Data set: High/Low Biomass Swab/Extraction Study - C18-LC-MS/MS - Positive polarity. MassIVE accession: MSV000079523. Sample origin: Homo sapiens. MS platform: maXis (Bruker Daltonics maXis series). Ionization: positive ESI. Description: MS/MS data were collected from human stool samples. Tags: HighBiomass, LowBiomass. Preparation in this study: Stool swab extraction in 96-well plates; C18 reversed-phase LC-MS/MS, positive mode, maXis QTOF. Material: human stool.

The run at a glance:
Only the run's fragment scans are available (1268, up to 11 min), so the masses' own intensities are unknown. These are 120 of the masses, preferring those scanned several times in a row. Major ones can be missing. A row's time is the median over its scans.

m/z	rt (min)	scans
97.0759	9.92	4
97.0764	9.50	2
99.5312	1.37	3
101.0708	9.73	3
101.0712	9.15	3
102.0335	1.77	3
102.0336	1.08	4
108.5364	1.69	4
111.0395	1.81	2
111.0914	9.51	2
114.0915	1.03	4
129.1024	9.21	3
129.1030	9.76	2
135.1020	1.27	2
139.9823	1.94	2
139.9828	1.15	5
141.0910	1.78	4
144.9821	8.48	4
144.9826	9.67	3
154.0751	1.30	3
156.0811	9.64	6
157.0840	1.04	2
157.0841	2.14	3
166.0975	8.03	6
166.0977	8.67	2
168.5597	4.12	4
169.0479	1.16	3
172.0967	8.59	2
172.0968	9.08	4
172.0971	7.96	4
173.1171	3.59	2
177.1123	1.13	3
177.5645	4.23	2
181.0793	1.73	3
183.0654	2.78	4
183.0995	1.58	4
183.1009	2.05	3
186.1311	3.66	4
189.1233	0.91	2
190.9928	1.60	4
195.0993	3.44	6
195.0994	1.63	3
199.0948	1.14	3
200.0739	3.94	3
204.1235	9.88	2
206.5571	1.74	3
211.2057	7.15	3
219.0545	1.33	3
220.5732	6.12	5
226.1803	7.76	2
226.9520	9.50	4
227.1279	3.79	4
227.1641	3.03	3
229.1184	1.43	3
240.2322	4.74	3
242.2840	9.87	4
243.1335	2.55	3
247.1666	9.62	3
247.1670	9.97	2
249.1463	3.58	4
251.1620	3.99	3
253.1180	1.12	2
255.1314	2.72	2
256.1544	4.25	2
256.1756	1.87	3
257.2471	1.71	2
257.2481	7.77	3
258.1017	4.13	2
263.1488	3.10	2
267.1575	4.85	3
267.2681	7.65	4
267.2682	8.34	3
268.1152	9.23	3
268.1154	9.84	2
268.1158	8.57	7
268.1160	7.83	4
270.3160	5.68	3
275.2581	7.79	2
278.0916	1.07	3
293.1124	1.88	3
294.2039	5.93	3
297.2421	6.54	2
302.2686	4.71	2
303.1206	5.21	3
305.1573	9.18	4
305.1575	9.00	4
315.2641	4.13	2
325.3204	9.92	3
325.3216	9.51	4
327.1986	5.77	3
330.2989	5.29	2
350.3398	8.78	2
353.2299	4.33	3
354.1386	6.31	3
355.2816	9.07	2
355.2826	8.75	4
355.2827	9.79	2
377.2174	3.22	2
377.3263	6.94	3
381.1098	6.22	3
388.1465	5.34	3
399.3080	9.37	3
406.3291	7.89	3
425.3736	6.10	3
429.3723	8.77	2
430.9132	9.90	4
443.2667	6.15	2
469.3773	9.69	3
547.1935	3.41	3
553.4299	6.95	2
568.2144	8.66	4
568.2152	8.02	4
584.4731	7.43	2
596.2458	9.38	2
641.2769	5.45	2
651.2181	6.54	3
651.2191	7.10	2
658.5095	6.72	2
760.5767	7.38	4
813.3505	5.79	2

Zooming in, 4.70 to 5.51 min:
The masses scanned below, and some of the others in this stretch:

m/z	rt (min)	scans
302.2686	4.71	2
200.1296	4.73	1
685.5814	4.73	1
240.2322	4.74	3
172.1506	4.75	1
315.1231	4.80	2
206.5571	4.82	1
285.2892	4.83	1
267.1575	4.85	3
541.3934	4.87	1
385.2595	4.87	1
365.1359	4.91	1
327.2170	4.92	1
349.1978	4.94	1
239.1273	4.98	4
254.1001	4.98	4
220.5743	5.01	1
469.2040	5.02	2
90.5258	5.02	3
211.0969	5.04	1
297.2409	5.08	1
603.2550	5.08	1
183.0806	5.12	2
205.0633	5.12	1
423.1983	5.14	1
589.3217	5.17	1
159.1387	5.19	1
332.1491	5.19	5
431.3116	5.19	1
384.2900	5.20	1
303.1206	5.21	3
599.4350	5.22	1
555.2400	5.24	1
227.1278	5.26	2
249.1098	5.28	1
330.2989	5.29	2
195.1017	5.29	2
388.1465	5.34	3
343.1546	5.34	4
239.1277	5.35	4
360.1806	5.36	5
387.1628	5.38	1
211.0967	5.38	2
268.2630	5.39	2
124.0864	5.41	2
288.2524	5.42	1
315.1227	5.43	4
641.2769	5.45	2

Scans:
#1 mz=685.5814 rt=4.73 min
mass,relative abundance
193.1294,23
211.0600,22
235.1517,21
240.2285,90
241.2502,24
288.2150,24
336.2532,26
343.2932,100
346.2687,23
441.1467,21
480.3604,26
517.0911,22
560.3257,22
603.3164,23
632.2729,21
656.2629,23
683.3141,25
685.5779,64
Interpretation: The ion is C38H77N4O6+. This scan alone may not settle the call.

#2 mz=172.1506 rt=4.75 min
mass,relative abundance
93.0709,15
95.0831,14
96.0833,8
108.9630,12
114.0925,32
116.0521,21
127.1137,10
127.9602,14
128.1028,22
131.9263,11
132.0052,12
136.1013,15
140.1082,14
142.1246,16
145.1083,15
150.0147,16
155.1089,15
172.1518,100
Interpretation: Formula: undetermined. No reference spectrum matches.

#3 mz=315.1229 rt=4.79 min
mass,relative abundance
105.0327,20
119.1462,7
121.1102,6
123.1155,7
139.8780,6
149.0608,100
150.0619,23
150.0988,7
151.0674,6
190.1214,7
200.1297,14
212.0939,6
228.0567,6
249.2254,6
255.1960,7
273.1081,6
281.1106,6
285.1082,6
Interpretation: [M+H]+ of C18H18O5; best candidate, uncertain: Diethylene glycol dibenzoate, O=C(OCCOCCOC(=O)c1ccccc1)c1ccccc1.
Ranked candidates for C18H18O5 [M+H]+: Diethylene glycol dibenzoate, O=C(OCCOCCOC(=O)c1ccccc1)c1ccccc1: 60%; other: 40%
Peak assignments: m/z 105.0327 C7H5O+; m/z 149.0608 C9H9O2+ (C9H10O3 lost)

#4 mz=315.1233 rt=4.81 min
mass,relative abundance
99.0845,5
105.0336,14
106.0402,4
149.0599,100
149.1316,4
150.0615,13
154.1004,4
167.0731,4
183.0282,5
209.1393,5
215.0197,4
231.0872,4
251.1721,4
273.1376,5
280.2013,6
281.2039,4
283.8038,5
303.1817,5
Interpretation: Likely formula C18H18O5 ([M+H]+, ion C18H19O5+).
Ranked candidates for C18H18O5 [M+H]+: Diethylene glycol dibenzoate, O=C(OCCOCCOC(=O)c1ccccc1)c1ccccc1: 43%; other: 57%
Peak assignments: m/z 105.0336 C7H5O+; m/z 149.0599 C9H9O2+ (C9H10O3 lost); m/z 183.0282 C8H7O5+ (C10H12 lost)

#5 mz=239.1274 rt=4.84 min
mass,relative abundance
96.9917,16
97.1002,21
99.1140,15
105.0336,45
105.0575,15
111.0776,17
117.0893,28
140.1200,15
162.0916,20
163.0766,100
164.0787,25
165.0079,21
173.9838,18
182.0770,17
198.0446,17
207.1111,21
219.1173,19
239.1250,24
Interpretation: The ion is C13H19O4+. This scan alone may not settle the call. Much of the strong signal is not assigned to this ion.

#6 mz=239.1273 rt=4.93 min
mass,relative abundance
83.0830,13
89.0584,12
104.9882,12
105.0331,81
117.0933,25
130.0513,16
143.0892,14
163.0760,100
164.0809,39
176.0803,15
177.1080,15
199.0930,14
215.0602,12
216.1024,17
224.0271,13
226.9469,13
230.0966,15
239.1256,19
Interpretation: The ion is C13H19O4+. This scan alone may not settle the call. Much of the strong signal is not assigned to this ion.

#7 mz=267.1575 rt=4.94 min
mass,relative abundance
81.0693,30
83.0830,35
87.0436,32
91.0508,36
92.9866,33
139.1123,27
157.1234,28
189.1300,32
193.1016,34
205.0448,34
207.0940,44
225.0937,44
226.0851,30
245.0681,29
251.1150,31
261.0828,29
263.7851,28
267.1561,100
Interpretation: Low-mass fragments fit 157.1234 C9H17O2+, 87.0436 C4H7O2+. Formula: undetermined. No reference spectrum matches.

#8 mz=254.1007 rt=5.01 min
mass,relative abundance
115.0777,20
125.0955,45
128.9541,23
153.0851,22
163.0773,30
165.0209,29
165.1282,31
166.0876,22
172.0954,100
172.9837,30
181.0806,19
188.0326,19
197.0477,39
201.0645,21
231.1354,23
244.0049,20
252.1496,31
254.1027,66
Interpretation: Candidate ion formulas, none certain: C12H16NO5+ 0.10. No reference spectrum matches.

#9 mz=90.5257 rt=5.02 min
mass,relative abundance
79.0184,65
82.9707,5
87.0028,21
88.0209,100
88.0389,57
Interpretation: Formula: undetermined. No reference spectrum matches.

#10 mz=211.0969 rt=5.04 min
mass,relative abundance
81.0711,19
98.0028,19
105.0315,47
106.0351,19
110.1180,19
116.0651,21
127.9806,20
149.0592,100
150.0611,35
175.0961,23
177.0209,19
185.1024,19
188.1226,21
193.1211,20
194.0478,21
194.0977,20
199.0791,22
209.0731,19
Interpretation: Best ion formula, uncertain: C11H15O4+. Much of the strong signal is not assigned to this ion.

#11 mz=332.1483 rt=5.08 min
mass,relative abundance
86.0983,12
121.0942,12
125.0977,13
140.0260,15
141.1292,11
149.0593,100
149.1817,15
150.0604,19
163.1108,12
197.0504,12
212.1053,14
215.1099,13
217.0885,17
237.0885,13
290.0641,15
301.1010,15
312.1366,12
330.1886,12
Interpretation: Best ion formula, uncertain: C18H22NO5+. This scan alone may not settle the call.

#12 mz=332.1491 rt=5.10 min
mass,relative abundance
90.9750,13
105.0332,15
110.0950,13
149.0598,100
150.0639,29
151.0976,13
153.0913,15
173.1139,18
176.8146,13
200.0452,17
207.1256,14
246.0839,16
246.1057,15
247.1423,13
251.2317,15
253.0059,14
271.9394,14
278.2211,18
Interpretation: Best ion formula, uncertain: C18H22NO5+. This scan alone may not settle the call. Much of the strong signal is not assigned to this ion.

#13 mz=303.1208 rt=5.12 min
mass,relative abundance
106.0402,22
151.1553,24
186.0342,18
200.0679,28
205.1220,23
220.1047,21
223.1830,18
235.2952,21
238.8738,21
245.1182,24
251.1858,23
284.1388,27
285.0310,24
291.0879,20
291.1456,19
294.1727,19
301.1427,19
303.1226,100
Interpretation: Best ion formula, uncertain: C15H20NaO5+. Another ion of the same compound would help confirm this. Much of the strong signal is not assigned to this ion.

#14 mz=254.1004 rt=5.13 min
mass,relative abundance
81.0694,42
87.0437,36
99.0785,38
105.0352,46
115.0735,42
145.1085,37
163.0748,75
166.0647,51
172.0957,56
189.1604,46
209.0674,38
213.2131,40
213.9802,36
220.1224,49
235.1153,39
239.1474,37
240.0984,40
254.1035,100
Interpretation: Low-mass fragments fit 87.0437 C4H7O2+. Candidate ion formulas, none certain: C12H16NO5+ 0.10. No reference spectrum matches.

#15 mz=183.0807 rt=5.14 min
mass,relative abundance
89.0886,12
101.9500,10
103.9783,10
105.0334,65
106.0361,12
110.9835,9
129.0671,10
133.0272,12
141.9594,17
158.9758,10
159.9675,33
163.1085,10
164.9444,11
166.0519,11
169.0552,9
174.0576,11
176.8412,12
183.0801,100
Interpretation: Best ion formula, uncertain: C13H11O+.

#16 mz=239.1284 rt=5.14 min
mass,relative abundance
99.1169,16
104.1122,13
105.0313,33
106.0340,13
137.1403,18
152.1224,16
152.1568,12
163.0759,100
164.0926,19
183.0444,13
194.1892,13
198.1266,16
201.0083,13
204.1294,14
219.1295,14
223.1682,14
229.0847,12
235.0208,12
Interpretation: Best ion formula, uncertain: C13H19O4+. Much of the strong signal is not assigned to this ion.

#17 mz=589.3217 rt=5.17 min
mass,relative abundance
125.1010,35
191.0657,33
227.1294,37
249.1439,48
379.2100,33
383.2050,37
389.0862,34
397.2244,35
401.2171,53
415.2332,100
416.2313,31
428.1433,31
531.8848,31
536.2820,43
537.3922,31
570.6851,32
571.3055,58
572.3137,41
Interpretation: The ion is C29H49O12+. This scan alone may not settle the call. Much of the strong signal is not assigned to this ion.

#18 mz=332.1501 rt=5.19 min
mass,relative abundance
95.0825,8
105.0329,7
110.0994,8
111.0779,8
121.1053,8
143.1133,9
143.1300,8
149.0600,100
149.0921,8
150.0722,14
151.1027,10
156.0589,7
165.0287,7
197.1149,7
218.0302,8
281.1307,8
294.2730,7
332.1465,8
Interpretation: Best ion formula, uncertain: C18H22NO5+.
Peak assignments: m/z 105.0329 C7H5O+; m/z 149.0600 C9H9O2+ (C9H13NO3 lost); m/z 332.1465 C18H22NO5+ precursor

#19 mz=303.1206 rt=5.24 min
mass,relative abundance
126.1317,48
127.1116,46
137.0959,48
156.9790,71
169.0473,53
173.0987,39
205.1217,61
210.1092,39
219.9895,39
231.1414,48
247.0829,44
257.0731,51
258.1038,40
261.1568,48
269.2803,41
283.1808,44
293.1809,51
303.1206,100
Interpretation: Best ion formula, uncertain: C15H20NaO5+. Another ion of the same compound would help confirm this. Much of the strong signal is not assigned to this ion.

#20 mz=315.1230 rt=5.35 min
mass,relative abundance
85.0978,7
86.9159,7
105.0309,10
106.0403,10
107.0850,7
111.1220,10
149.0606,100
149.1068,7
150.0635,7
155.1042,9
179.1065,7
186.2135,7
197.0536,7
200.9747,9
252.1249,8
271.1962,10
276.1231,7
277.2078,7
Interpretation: Best ion formula, uncertain: C18H19O5+.
Ranked candidates for C18H18O5 [M+H]+: Diethylene glycol dibenzoate, O=C(OCCOCCOC(=O)c1ccccc1)c1ccccc1: 31%; other: 69%
Peak assignments: m/z 107.0850 C8H11+; m/z 149.0606 C9H9O2+ (C9H10O3 lost); m/z 179.1065 C11H15O2+ (C7H4O3 lost)

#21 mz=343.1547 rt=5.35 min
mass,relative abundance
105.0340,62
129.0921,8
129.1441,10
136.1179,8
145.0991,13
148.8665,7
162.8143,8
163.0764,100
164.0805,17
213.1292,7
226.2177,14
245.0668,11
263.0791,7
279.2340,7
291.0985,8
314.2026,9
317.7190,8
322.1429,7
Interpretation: [M+H]+ of C20H22O5; probably Di(propylene glycol) dibenzoate, CC(COCC(C)OC(=O)c1ccccc1)OC(=O)c1ccccc1 or a near isomer.
Ranked candidates for C20H22O5 [M+H]+: Di(propylene glycol) dibenzoate, CC(COCC(C)OC(=O)c1ccccc1)OC(=O)c1ccccc1: 40%; 2-(2-benzoyloxypropoxy)propyl benzoate, CC(COC(=O)c1ccccc1)OCC(C)OC(=O)c1ccccc1: 22%; 3-(3-benzoyloxypropoxy)propyl benzoate, O=C(OCCCOCCCOC(=O)c1ccccc1)c1ccccc1: 11%; other: 27%
Peak assignments: m/z 105.0340 C7H5O+; m/z 129.0921 C7H13O2+; m/z 163.0764 C10H11O2+ (C10H12O3 lost); m/z 213.1292 C15H17O+ (C5H6O4 lost)

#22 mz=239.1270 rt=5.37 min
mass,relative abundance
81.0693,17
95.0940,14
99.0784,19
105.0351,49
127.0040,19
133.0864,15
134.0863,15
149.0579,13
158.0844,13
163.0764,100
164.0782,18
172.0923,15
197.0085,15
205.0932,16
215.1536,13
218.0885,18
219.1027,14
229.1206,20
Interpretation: The ion is C13H19O4+. This scan alone may not settle the call. Much of the strong signal is not assigned to this ion.

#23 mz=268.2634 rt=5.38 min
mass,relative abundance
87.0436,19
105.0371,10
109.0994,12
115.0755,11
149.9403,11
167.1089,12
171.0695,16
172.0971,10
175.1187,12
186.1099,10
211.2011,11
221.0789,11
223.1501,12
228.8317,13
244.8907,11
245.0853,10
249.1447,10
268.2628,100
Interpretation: Best ion formula, uncertain: C17H34NO+. This scan alone may not settle the call. Much of the strong signal is not assigned to this ion.

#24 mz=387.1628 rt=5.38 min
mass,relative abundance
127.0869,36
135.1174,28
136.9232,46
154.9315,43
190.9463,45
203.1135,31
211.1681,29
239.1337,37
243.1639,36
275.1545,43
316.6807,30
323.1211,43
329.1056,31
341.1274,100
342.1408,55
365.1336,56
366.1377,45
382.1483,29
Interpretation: Precursor loses CH3NO to 342.1408. Low-mass fragments fit 135.1174 C10H15+. Formula: undetermined. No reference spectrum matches.

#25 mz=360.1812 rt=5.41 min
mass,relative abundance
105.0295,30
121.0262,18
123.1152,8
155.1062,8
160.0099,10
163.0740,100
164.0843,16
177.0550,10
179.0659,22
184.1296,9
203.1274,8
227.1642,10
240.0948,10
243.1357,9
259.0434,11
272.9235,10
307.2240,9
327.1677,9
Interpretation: Best ion formula, uncertain: C20H26NO5+.
Peak assignments: m/z 155.1062 C9H15O2+; m/z 163.0740 C10H11O2+ (C10H15NO3 lost); m/z 177.0550 C10H9O3+ (C10H17NO2 lost); m/z 203.1274 C10H19O4+ (C10H7NO lost)

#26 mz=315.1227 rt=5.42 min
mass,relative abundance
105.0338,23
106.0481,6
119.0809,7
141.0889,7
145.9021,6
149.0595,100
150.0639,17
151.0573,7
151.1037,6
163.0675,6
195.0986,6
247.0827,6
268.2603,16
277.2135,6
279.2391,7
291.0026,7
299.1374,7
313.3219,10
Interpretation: [M+H]+ of C18H18O5; best candidate, uncertain: Diethylene glycol dibenzoate, O=C(OCCOCCOC(=O)c1ccccc1)c1ccccc1.
Ranked candidates for C18H18O5 [M+H]+: Diethylene glycol dibenzoate, O=C(OCCOCCOC(=O)c1ccccc1)c1ccccc1: 54%; other: 46%
Peak assignments: m/z 105.0338 C7H5O+; m/z 149.0595 C9H9O2+ (C9H10O3 lost)

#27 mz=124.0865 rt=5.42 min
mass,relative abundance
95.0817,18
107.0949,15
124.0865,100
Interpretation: The ion is C6H10N3+. This scan alone may not settle the call.

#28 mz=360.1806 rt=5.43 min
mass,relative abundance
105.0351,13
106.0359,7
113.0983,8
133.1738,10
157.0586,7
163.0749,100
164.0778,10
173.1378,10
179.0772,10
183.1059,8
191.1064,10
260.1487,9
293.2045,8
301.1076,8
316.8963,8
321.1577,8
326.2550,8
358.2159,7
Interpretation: Best ion formula, uncertain: C20H26NO5+.
Peak assignments: m/z 105.0351 C7H5O+; m/z 163.0749 C10H11O2+ (C10H15NO3 lost); m/z 191.1064 C12H15O2+ (C8H11NO3 lost); m/z 260.1487 C12H22NO5+ (C8H4 lost); m/z 301.1076 C17H17O5+ (C3H9N lost)

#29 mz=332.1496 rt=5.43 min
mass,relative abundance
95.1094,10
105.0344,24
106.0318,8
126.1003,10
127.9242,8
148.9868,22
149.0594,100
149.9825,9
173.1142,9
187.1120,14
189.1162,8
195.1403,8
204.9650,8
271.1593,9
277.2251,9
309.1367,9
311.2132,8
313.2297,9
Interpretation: Best ion formula, uncertain: C18H22NO5+.
Peak assignments: m/z 105.0344 C7H5O+; m/z 149.0594 C9H9O2+ (C9H13NO3 lost); m/z 187.1120 C13H15O+ (C5H7NO4 lost)

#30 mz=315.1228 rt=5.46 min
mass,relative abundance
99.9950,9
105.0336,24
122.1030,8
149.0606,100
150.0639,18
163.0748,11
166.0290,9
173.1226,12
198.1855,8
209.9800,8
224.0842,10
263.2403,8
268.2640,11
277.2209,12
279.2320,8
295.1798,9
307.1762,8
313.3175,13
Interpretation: [M+H]+ of C18H18O5; a weak lead is Diethylene glycol dibenzoate, O=C(OCCOCCOC(=O)c1ccccc1)c1ccccc1 or something close to it.
Ranked candidates for C18H18O5 [M+H]+: Diethylene glycol dibenzoate, O=C(OCCOCCOC(=O)c1ccccc1)c1ccccc1: 43%; other: 57%
Peak assignments: m/z 105.0336 C7H5O+; m/z 149.0606 C9H9O2+ (C9H10O3 lost); m/z 163.0748 C10H11O2+ (C8H8O3 lost)

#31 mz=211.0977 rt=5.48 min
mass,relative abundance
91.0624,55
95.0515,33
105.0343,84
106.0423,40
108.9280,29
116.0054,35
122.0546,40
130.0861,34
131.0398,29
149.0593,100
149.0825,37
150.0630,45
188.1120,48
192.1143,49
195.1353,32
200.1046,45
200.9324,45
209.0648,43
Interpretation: Best ion formula, uncertain: C11H15O4+. Much of the strong signal is not assigned to this ion.

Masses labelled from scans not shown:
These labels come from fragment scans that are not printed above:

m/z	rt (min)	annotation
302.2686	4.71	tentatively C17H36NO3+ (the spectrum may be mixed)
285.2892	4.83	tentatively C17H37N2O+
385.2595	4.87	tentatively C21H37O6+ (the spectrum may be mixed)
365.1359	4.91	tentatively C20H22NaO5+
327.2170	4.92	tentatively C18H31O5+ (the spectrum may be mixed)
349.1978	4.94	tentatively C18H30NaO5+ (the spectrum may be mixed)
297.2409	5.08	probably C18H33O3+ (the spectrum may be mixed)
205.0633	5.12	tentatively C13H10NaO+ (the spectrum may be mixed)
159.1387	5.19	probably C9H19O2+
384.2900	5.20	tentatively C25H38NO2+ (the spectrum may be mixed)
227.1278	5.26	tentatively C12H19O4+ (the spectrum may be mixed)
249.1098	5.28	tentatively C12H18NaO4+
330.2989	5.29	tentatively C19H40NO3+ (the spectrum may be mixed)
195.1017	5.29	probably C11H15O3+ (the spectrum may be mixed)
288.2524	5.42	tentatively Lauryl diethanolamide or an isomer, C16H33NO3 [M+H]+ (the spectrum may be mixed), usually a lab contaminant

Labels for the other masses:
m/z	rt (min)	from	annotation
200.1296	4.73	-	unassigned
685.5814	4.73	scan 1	probably C38H77N4O6+
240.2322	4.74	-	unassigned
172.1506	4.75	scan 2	unassigned
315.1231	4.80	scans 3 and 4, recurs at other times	tentatively Diethylene glycol dibenzoate, C18H18O5 [M+H]+, usually a lab contaminant (perhaps background, or a peak's tail)
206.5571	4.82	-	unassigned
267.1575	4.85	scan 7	unassigned
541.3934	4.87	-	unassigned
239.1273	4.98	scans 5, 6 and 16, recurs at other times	probably C13H19O4+ (the spectrum may be mixed) (perhaps background, or a peak's tail)
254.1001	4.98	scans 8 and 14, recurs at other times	unassigned (perhaps background, or a peak's tail)
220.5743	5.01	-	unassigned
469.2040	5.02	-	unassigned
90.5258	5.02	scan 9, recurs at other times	unassigned (perhaps background, or a peak's tail)
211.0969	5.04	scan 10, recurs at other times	tentatively C11H15O4+ (the spectrum may be mixed) (perhaps background, or a peak's tail)
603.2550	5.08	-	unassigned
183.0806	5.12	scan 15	tentatively C13H11O+
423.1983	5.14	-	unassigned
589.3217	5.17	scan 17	probably C29H49O12+ (the spectrum may be mixed)
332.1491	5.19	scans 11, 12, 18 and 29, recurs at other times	tentatively C18H22NO5+ (perhaps background, or a peak's tail)
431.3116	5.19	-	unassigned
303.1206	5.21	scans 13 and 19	tentatively C15H20NaO5+ (the spectrum may be mixed)
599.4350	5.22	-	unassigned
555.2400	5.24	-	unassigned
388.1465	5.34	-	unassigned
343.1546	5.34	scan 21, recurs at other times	likely Di(propylene glycol) dibenzoate or an isomer, C20H22O5 [M+H]+, usually a lab contaminant (perhaps background, or a peak's tail)
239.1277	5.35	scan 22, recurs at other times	probably C13H19O4+ (the spectrum may be mixed) (perhaps background, or a peak's tail)
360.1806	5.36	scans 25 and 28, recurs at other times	tentatively C20H26NO5+ (perhaps background, or a peak's tail)
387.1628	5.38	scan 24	unassigned
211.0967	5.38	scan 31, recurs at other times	tentatively C11H15O4+ (the spectrum may be mixed) (perhaps background, or a peak's tail)
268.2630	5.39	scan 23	tentatively C17H34NO+ (the spectrum may be mixed)
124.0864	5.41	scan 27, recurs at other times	probably C6H10N3+ (perhaps background, or a peak's tail)
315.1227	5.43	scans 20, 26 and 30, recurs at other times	tentatively Diethylene glycol dibenzoate, C18H18O5 [M+H]+, usually a lab contaminant (perhaps background, or a peak's tail)
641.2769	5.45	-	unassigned